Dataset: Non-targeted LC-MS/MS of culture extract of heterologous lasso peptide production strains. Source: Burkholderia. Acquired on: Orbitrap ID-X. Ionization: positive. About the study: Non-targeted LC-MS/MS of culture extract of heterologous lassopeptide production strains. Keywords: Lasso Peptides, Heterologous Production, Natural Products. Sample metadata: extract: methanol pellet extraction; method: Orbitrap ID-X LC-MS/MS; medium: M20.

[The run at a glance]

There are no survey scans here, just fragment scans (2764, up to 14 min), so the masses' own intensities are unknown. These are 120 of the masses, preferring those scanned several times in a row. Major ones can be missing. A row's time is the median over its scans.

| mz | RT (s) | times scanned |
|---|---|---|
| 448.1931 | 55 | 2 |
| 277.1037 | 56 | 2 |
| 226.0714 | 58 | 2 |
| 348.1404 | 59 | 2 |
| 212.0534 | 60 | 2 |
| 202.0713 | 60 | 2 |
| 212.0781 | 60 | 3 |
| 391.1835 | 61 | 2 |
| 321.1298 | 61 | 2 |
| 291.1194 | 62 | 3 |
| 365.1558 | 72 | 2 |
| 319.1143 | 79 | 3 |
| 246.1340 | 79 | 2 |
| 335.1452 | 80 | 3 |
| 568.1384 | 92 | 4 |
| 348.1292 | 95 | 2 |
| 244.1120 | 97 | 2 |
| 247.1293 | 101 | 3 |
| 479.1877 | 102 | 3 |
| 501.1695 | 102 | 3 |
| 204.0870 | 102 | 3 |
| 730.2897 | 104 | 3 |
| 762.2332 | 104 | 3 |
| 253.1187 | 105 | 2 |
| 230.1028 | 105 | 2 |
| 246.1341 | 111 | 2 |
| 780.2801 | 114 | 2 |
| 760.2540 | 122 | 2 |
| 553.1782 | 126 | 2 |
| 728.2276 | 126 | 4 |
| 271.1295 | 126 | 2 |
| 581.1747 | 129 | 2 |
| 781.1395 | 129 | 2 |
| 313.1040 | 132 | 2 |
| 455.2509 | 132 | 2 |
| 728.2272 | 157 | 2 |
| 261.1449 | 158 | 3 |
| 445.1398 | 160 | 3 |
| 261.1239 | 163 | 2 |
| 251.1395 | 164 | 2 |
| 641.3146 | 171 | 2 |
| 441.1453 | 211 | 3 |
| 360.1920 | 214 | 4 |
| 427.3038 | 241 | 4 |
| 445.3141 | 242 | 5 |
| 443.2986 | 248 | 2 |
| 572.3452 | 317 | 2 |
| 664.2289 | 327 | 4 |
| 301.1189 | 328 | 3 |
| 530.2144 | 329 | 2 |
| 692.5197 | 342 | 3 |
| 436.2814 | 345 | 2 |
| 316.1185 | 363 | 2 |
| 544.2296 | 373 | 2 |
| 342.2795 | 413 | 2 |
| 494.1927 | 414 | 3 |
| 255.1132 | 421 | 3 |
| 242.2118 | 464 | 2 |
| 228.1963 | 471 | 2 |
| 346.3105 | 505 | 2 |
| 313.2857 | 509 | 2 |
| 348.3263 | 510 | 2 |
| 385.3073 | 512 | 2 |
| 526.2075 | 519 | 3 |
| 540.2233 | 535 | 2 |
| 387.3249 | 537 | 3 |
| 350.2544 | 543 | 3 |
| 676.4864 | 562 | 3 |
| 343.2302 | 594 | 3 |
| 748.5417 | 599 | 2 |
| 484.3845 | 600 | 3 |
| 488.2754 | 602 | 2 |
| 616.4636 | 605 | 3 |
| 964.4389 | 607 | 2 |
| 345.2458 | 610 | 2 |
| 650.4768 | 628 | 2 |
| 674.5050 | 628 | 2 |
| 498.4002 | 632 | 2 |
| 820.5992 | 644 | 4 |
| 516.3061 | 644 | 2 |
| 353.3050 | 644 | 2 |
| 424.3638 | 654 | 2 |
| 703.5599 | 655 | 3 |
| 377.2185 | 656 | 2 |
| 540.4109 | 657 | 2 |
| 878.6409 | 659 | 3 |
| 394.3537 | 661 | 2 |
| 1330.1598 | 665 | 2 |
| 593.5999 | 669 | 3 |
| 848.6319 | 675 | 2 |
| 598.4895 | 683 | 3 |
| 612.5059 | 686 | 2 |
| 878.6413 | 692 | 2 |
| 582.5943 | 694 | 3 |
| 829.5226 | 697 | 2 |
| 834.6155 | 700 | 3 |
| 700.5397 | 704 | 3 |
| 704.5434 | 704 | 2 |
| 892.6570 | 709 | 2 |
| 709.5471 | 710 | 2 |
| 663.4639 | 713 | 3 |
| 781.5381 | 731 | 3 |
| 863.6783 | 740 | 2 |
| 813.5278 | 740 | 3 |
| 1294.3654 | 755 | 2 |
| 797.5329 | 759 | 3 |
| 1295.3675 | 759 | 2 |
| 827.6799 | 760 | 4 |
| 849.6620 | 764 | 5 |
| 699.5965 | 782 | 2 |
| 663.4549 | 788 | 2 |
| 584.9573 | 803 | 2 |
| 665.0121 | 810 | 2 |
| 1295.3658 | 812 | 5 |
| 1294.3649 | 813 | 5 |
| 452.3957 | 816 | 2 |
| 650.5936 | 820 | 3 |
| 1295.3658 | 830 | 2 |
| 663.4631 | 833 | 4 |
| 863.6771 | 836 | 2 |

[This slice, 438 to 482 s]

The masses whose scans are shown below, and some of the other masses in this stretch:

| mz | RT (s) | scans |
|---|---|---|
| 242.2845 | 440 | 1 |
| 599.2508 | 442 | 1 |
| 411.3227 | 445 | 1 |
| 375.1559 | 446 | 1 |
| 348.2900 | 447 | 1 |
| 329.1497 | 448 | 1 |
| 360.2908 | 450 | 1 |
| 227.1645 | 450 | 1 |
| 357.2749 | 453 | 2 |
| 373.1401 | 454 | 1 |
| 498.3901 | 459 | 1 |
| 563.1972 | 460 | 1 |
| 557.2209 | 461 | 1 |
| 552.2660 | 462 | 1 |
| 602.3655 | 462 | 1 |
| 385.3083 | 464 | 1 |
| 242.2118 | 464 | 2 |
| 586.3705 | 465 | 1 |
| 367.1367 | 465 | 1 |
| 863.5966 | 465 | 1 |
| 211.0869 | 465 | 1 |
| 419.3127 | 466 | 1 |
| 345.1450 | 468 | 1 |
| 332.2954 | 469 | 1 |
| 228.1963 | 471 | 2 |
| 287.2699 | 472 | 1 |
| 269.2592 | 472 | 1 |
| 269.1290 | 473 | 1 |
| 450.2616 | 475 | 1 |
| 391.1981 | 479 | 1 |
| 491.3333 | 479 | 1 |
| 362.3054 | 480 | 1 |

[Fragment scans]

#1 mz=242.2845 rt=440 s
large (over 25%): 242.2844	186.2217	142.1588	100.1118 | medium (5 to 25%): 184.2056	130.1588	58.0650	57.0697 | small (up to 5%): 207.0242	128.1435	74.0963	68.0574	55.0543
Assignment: Tetrabutylammonium, C16H36N, [M]+, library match (level 2). SMILES CCCC[N+](CCCC)(CCCC)CCCC. Class: Organonitrogen compounds.
Peak formulas, by exact mass:
74.0963 C4H12N+
100.1118 C6H14N+
128.1435 C8H18N+
130.1588 C8H20N+
142.1588 C9H20N+
184.2056 C12H26N+ (C4H10 lost)
186.2217 C12H28N+ (C4H8 lost)
242.2844 C16H36N+ (precursor)

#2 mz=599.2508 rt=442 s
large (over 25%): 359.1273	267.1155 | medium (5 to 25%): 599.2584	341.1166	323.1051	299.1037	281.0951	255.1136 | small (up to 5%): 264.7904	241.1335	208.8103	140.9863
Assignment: Likely formula C33H34N4O7 ([M+H]+, ion C33H35N4O7+). Class: Tetrapyrroles and derivatives.
Chance of each structure for C33H34N4O7 [M+H]+:
C=CC1=C(C)C(=O)NC1=Cc1[nH]c(C(=O)c2[nH]c(C=C3NC(=O)C(C)=C3CCC(=O)O)c(CCC(=O)O)c2C)c(C=C)c1C, p=0.20
C=CC1=C(C)C(=Cc2[nH]c(C(=O)c3[nH]c(C=C4NC(=O)C(C)=C4CCC(=O)O)c(CCC(=O)O)c3C)c(C)c2C=C)NC1=O, p=0.19
none of these, p=0.61
Peak formulas, by exact mass:
241.1335 C15H17N2O+
255.1136 C15H15N2O2+
267.1155 C21H15+
281.0951 C21H13O+
299.1037 C16H15N2O4+
341.1166 C23H17O3+

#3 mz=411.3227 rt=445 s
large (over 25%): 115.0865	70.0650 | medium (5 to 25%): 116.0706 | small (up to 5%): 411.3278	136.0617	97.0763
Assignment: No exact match. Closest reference: FA 16:1 amide of ornithine ([M+H]+ 369.3112), shifted by +42.0106 (+C2H2O). So [M+H]+ of C23H42N2O4.
Peak formulas, by exact mass:
70.0650 C4H8N+
97.0763 C5H9N2+
115.0865 C5H11N2O+
116.0706 C5H10NO2+

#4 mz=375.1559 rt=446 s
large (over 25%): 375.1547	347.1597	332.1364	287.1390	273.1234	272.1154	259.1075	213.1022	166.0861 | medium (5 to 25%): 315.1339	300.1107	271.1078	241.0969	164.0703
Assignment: Likely formula C19H22N2O6 ([M+H]+, ion C19H23N2O6+).
Chance of each structure for C19H22N2O6 [M+H]+:
Cc1c(C=O)[nH]c(Cc2[nH]c(C=O)c(C)c2CCC(=O)O)c1CCC(=O)O, p=0.27
COC(=O)CCc1c(C=O)[nH]c(C=C2NC(=O)C(CCC(=O)O)=C2C)c1C (in silico), p=0.04
COC(=O)CCc1c(C=C2NC(=O)C(C)=C2CCC(=O)O)[nH]c(C=O)c1C (in silico), p=0.03
none of these, p=0.66
Peak formulas, by exact mass:
164.0703 C9H10NO2+
166.0861 C9H12NO2+
213.1022 C13H13N2O+
241.0969 C14H13N2O2+
259.1075 C14H15N2O3+
271.1078 C15H15N2O3+
272.1154 C15H16N2O3+•
273.1234 C15H17N2O3+
287.1390 C16H19N2O3+ (C3H4O3 lost)
315.1339 C17H19N2O4+ (C2H4O2 lost)
332.1364 C17H20N2O5+•
347.1597 C18H23N2O5+ (CO lost)
375.1547 C19H23N2O6+ (precursor)

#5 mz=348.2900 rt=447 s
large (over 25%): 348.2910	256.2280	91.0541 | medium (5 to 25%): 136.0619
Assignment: Likely formula C22H38NO2 ([M]+, ion C22H38NO2+).
Chance of each structure for C22H38NO2 [M]+:
C[N+](C)(CCCCCCCCCCCCC(=O)O)Cc1ccccc1 (in silico), p=0.14
none of these, p=0.86
Peak formulas, by exact mass:
91.0541 C7H7+
256.2280 C15H30NO2+ (C7H8 lost)
348.2910 C22H38NO2+ (precursor)

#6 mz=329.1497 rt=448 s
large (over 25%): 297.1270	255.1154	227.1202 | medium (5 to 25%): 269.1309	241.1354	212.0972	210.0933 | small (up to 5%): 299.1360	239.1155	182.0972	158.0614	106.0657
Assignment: Best ion formula, uncertain: C18H21N2O4+. A better scan would help confirm this. Some main peaks are unassigned, so the spectrum may be mixed.

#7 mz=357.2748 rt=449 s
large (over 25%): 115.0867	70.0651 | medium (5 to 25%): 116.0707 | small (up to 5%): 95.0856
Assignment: Likely formula C19H36N2O4 ([M+H]+, ion C19H37N2O4+). Class: Carboxylic acids and derivatives.
Peak formulas, by exact mass:
70.0651 C4H8N+
115.0867 C5H11N2O+
116.0707 C5H10NO2+

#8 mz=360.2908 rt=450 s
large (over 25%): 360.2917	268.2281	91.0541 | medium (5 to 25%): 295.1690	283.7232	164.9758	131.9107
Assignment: Likely formula C23H37NO2 ([M+H]+, ion C23H38NO2+).
Chance of each structure for C23H38NO2 [M]+:
benzyl-dimethyl-(11-prop-2-enoyloxyundecyl)azanium, C=CC(=O)OCCCCCCCCCCC[N+](C)(C)Cc1ccccc1, p=0.11
none of these, p=0.89
Peak formulas, by exact mass:
91.0541 C7H7+
268.2281 C16H30NO2+ (C7H8 lost)
360.2917 C23H38NO2+ (precursor)

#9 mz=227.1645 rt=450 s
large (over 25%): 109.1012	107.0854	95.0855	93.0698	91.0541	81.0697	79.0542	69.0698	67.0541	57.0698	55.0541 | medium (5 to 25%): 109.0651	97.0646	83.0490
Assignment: Likely formula C13H22O3 ([M+H]+, ion C13H23O3+).
Peak formulas, by exact mass:
55.0541 C4H7+
57.0698 C4H9+
67.0541 C5H7+
69.0698 C5H9+
79.0542 C6H7+
81.0697 C6H9+
83.0490 C5H7O+
91.0541 C7H7+
93.0698 C7H9+
95.0855 C7H11+
97.0646 C6H9O+
107.0854 C8H11+
109.0651 C7H9O+
109.1012 C8H13+

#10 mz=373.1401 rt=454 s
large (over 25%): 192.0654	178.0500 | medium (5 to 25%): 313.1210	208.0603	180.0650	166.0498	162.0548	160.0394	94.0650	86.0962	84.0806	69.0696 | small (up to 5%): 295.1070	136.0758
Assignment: Formula candidates: C19H21N2O6+ 0.72. The first would be C19H20N2O6 as [M+H]+. If C19H21N2O6+: assigned ions: 295.1070 C17H15N2O3+, 208.0603 C10H10NO4+, 192.0654 C10H10NO3+, 180.0650 C9H10NO3+, 178.0500 C9H8NO3+, 166.0498 C8H8NO3+, 162.0548 C9H8NO2+, 160.0394 C9H6NO2+, 94.0650 C6H8N+, 86.0962 C5H12N+, 84.0806 C5H10N+, 69.0696 C5H9+.

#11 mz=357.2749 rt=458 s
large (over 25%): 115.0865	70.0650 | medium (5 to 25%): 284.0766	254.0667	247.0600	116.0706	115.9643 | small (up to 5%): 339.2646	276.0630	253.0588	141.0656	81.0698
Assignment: Likely formula C19H36N2O4 ([M+H]+, ion C19H37N2O4+). Class: Carboxylic acids and derivatives.
Peak formulas, by exact mass:
70.0650 C4H8N+
81.0698 C6H9+
115.0865 C5H11N2O+
116.0706 C5H10NO2+

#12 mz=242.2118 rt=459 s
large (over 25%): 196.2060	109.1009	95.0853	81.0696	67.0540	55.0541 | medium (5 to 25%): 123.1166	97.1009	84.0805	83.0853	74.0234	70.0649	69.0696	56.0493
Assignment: Likely formula C14H27NO2 ([M+H]+, ion C14H28NO2+).
Peak formulas, by exact mass:
55.0541 C4H7+
56.0493 C3H6N+
67.0540 C5H7+
69.0696 C5H9+
70.0649 C4H8N+
74.0234 C2H4NO2+
81.0696 C6H9+
83.0853 C6H11+
84.0805 C5H10N+
95.0853 C7H11+
97.1009 C7H13+
109.1009 C8H13+
123.1166 C9H15+
196.2060 C13H26N+ (CH2O2 lost)

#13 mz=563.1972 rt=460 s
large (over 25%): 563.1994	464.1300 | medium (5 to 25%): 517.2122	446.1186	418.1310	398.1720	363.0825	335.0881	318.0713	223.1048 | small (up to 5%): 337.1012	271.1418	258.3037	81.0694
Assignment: Likely Romidepsin, CC=C1NC(=O)C2CSSCCC=CC(CC(=O)NC(C(C)C)C(=O)N2)OC(=O)C(C(C)C)NC1=O or a close isomer (C24H36N4O6S2, [M+Na]+).
Chance of each structure for C24H36N4O6S2 [M+Na]+:
Romidepsin, CC=C1NC(=O)C2CSSCCC=CC(CC(=O)NC(C(C)C)C(=O)N2)OC(=O)C(C(C)C)NC1=O, p=0.25
CC=C1NC(=O)C2CSSCCC=CC(COC(=O)C(C(C)C)NC1=O)C(=O)NC(C(C)C)C(=O)N2, p=0.04
none of these, p=0.71
Peak formulas, by exact mass:
81.0694 C6H9+
271.1418 C14H20N2NaO2+
363.0825 C17H19N2O3S2+
563.1994 C24H36N4NaO6S2+ (precursor)

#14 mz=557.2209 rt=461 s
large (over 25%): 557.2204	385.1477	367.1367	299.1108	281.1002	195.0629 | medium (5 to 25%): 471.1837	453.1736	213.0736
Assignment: [M+Na]+ of C24H38O13, probably CC(O)CC(=O)OC(C)CC(=O)OC(C)CC(=O)OC(C)CC(=O)OC(C)CC(=O)OC(C)CC(=O)O. Class: Carboxylic acids and derivatives.
Chance of each structure for C24H38O13 [M+Na]+:
CC(O)CC(=O)OC(C)CC(=O)OC(C)CC(=O)OC(C)CC(=O)OC(C)CC(=O)OC(C)CC(=O)O, p=0.79
none of these, p=0.21
Peak formulas, by exact mass:
195.0629 C8H12NaO4+
213.0736 C8H14NaO5+
281.1002 C12H18NaO6+
299.1108 C12H20NaO7+
367.1367 C16H24NaO8+
557.2204 C24H38NaO13+ (precursor)

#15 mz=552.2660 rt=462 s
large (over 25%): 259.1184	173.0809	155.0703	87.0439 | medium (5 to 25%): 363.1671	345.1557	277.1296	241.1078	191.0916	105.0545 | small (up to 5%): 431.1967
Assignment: Appears at about the same time as scan 14, and together they fit one molecule, C24H38O13, as [M+Na]+ there and [M+NH4]+ here. [M+NH4]+ of C24H38O13, probably CC(O)CC(=O)OC(C)CC(=O)OC(C)CC(=O)OC(C)CC(=O)OC(C)CC(=O)OC(C)CC(=O)O. Class: Carboxylic acids and derivatives.
Chance of each structure for C24H38O13 [M+NH4]+:
CC(O)CC(=O)OC(C)CC(=O)OC(C)CC(=O)OC(C)CC(=O)OC(C)CC(=O)OC(C)CC(=O)O, p=0.76
none of these, p=0.24
Peak formulas, by exact mass:
87.0439 C4H7O2+
105.0545 C4H9O3+
155.0703 C8H11O3+
173.0809 C8H13O4+
191.0916 C8H15O5+
241.1078 C12H17O5+
259.1184 C12H19O6+
277.1296 C15H19NO4+•
345.1557 C16H25O8+

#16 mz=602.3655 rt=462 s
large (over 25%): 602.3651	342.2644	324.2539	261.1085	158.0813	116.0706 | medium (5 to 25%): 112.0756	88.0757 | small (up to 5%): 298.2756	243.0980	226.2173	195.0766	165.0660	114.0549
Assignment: By mass alone: 158.0813 C7H12NO3+, 116.0706 C5H10NO2+, 112.0756 C6H10NO+, 88.0757 C4H10NO+. Formula candidates: C29H52N3O10+ 0.39.

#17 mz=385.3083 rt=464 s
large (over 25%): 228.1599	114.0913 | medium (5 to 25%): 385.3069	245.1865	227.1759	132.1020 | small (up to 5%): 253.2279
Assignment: Tentatively 6-[6-(nonanoylamino)hexanoylamino]hexanoic acid, CCCCCCCCC(=O)NCCCCCC(=O)NCCCCCC(=O)O or a related isomer (C21H40N2O4, [M+H]+). Class: Fatty Acyls.
Chance of each structure for C21H40N2O4 [M+H]+:
6-[6-(nonanoylamino)hexanoylamino]hexanoic acid, CCCCCCCCC(=O)NCCCCCC(=O)NCCCCCC(=O)O, p=0.41
none of these, p=0.59
Peak formulas, by exact mass:
114.0913 C6H12NO+
132.1020 C6H14NO2+
227.1759 C12H23N2O2+
228.1599 C12H22NO3+
245.1865 C12H25N2O3+
253.2279 C15H29N2O+
385.3069 C21H41N2O4+ (precursor)

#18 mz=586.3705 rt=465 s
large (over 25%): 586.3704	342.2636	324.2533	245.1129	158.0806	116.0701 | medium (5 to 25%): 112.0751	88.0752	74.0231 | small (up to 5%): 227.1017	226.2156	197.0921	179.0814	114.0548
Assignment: By mass alone: 116.0701 C5H10NO2+, 88.0752 C4H10NO+, 74.0231 C2H4NO2+. Formula candidates: C29H52N3O9+ 0.36.

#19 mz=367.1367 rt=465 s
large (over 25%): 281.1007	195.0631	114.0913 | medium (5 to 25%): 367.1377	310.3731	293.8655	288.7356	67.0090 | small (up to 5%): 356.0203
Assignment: Best ion formula, uncertain: C16H24NaO8+.
Peak formulas, by exact mass:
195.0631 C8H12NaO4+
367.1377 C16H24NaO8+ (precursor)

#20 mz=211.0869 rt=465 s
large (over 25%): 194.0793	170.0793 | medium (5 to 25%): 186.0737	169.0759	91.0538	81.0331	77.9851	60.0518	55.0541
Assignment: The ion is C13H11N2O+. Some main peaks are unassigned, so the spectrum may be mixed.

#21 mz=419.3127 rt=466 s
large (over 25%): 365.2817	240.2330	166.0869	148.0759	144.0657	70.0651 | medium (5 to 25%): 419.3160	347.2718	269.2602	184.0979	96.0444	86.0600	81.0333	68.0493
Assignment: By mass alone: 166.0869 C9H12NO2+, 144.0657 C6H10NO3+, 96.0444 C5H6NO+, 86.0600 C4H8NO+, 81.0333 C5H5O+, 70.0651 C4H8N+, 68.0493 C4H6N+.

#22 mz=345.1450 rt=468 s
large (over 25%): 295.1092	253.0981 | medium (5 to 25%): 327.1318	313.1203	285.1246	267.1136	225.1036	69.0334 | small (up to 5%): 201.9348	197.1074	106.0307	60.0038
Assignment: By mass alone: 69.0334 C4H5O+. Formula candidates: C13H26N2NaO5S+ 0.08.

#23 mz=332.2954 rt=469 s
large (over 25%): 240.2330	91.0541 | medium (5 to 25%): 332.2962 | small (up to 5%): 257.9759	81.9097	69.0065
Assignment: The ion is C22H38NO+.
Chance of each structure for C22H37NO [M+H]+:
N-Benzylpentadecanamide, CCCCCCCCCCCCCCC(=O)NCc1ccccc1, p=0.14
CC(C)CCC1(CCNCc2ccccc2)CCOC(C(C)C)C1, p=0.03
none of these, p=0.83
Peak formulas, by exact mass:
91.0541 C7H7+
240.2330 C15H30NO+ (C7H8 lost)
332.2962 C22H38NO+ (precursor)

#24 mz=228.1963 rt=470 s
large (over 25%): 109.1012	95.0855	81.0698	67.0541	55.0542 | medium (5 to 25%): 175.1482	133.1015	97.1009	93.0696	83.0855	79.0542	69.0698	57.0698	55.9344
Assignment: The ion is C13H26NO2+.
Peak formulas, by exact mass:
55.0542 C4H7+
57.0698 C4H9+
67.0541 C5H7+
69.0698 C5H9+
79.0542 C6H7+
81.0698 C6H9+
83.0855 C6H11+
93.0696 C7H9+
95.0855 C7H11+
97.1009 C7H13+
109.1012 C8H13+
133.1015 C10H13+
175.1482 C13H19+ (2 H2O + NH3 lost)

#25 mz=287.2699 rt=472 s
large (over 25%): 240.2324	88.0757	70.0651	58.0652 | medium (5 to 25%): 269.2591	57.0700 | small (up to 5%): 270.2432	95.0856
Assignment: Likely formula C16H34N2O2 ([M+H]+, ion C16H35N2O2+).
Peak formulas, by exact mass:
57.0700 C4H9+
58.0652 C3H8N+
70.0651 C4H8N+
88.0757 C4H10NO+
240.2324 C15H30NO+ (CH5NO lost)
269.2591 C16H33N2O+ (H2O lost)

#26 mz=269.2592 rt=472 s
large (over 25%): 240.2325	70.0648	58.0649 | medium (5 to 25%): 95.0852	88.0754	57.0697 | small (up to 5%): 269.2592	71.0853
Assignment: Elutes with scan 25, and the two masses fit one molecule, C16H34N2O2, as [M+H]+ there and [M+H-H2O]+ here. So this ion is probably C16H33N2O+.
Peak formulas, by exact mass:
57.0697 C4H9+
58.0649 C3H8N+
70.0648 C4H8N+
71.0853 C5H11+
88.0754 C4H10NO+
95.0852 C7H11+
240.2325 C15H30NO+ (CH3N lost)
269.2592 C16H33N2O+ (precursor)

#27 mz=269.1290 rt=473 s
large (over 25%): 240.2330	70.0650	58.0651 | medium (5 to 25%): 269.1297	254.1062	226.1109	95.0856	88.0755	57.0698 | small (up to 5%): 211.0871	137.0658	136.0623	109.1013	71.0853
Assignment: Best ion formula, uncertain: C16H17N2O2+.
Peak formulas, by exact mass:
57.0698 C4H9+
58.0651 C3H8N+
70.0650 C4H8N+
71.0853 C5H11+
88.0755 C4H10NO+
95.0856 C7H11+
269.1297 C16H17N2O2+ (precursor)

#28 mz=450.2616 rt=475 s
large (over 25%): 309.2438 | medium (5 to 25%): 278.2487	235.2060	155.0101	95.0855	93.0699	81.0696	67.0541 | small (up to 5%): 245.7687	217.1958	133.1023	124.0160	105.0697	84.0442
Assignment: lysophosphatidylethanolamine; LPE 16:2; C21H40NO7P; [M+H]+.
Peak formulas, by exact mass:
67.0541 C5H7+
81.0696 C6H9+
84.0442 C4H6NO+
93.0699 C7H9+
95.0855 C7H11+
105.0697 C8H9+
124.0160 C2H7NO3P+
155.0101 C3H8O5P+
217.1958 C16H25+
235.2060 C16H27O+
278.2487 C18H32NO+

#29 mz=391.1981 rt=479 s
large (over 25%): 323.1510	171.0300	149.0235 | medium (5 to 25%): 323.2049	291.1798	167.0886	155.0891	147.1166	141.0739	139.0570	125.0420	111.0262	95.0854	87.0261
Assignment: By mass alone: 147.1166 C11H15+, 95.0854 C7H11+. Formula candidates: C19H35O4S2+ 0.09.

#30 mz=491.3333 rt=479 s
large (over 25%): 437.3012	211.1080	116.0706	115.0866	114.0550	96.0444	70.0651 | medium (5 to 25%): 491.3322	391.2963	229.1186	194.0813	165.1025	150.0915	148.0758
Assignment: Likely formula C24H46N2O8 ([M+H]+, ion C24H47N2O8+).
Peak formulas, by exact mass:
70.0651 C4H8N+
96.0444 C5H6NO+
114.0550 C5H8NO2+
115.0866 C5H11N2O+
116.0706 C5H10NO2+
148.0758 C9H10NO+
150.0915 C9H12NO+
165.1025 C9H13N2O+
194.0813 C10H12NO3+
211.1080 C10H15N2O3+
229.1186 C10H17N2O4+
391.2963 C23H39N2O3+
437.3012 C24H41N2O5+ (3 H2O lost)
491.3322 C24H47N2O8+ (precursor)

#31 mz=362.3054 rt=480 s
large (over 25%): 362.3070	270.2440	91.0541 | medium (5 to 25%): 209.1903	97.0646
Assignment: Tentatively C[N+](C)(CCCCCCCCCCCCCC(=O)O)Cc1ccccc1 or a related isomer (C23H40NO2, [M]+).
Peak formulas, by exact mass:
91.0541 C7H7+
97.0646 C6H9O+
209.1903 C14H25O+
362.3070 C23H40NO2+ (precursor)

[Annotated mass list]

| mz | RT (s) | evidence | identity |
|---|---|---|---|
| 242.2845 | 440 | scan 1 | putatively Tetrabutylammonium, C16H36N [M]+, usually a lab contaminant |
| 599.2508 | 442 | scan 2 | probably C33H34N4O7 [M+H]+ |
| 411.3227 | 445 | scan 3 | probably C23H42N2O4 [M+H]+ |
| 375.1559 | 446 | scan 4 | probably C19H22N2O6 [M+H]+ |
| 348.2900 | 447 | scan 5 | probably C22H38NO2 [M]+ |
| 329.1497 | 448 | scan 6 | tentatively C18H21N2O4+ (the spectrum may be mixed) |
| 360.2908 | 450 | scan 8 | probably C23H37NO2 [M+H]+ |
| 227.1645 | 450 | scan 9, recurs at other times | probably C13H22O3 [M+H]+ (perhaps background, or a peak's tail) |
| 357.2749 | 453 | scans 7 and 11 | probably C19H36N2O4 [M+H]+ |
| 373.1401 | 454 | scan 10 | not assigned |
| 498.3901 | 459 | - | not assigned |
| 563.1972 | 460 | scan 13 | likely Romidepsin or an isomer, C24H36N4O6S2 [M+Na]+ |
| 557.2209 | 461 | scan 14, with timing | probably [M+Na]+ of the molecule that gives 552.2660 (C24H38O13), usually a lab contaminant |
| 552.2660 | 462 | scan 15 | likely CC(O)CC(=O)OC(C)CC(=O)OC(C)CC(=O)OC(C)CC(=O)OC(C)CC(=O)OC(C)CC(=O)O, C24H38O13 [M+NH4]+, usually a lab contaminant |
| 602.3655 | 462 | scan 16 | not assigned |
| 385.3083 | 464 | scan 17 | tentatively 6-[6-(nonanoylamino)hexanoylamino]hexanoic acid or an isomer, C21H40N2O4 [M+H]+ |
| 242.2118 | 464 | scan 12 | probably C14H27NO2 [M+H]+ |
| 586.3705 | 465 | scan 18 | not assigned |
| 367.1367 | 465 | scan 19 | tentatively C16H24NaO8+ |
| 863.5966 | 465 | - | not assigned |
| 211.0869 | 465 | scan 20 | probably C13H11N2O+ (the spectrum may be mixed) |
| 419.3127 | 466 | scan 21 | not assigned |
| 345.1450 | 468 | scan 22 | not assigned |
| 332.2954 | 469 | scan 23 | C22H38NO+ |
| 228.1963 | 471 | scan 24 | C13H26NO2+ |
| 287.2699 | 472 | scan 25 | probably C16H34N2O2 [M+H]+ |
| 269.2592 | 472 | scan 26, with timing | probably [M+H-H2O]+ of the molecule that gives 287.2699 (C16H34N2O2) |
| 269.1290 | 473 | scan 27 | tentatively C16H17N2O2+ |
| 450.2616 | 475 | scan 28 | LPE 16:2, C21H40NO7P [M+H]+ |
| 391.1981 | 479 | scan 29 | not assigned |
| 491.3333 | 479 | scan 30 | probably C24H46N2O8 [M+H]+ |
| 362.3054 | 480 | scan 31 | tentatively C[N+](C)(CCCCCCCCCCCCCC(=O)O)Cc1ccccc1 or an isomer, C23H40NO2 [M]+ |

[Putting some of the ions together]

- At 462 s, 2 masses probably come from one molecule, likely CC(O)CC(=O)OC(C)CC(=O)OC(C)CC(=O)OC(C)CC(=O)OC(C)CC(=O)OC(C)CC(=O)O (C24H38O13), usually a lab contaminant: 552.2660 [M+NH4]+ and 557.2209 [M+Na]+.
- At 472 s, 2 masses probably come from one molecule, C16H34N2O2: 287.2699 [M+H]+ and 269.2592 [M+H-H2O]+.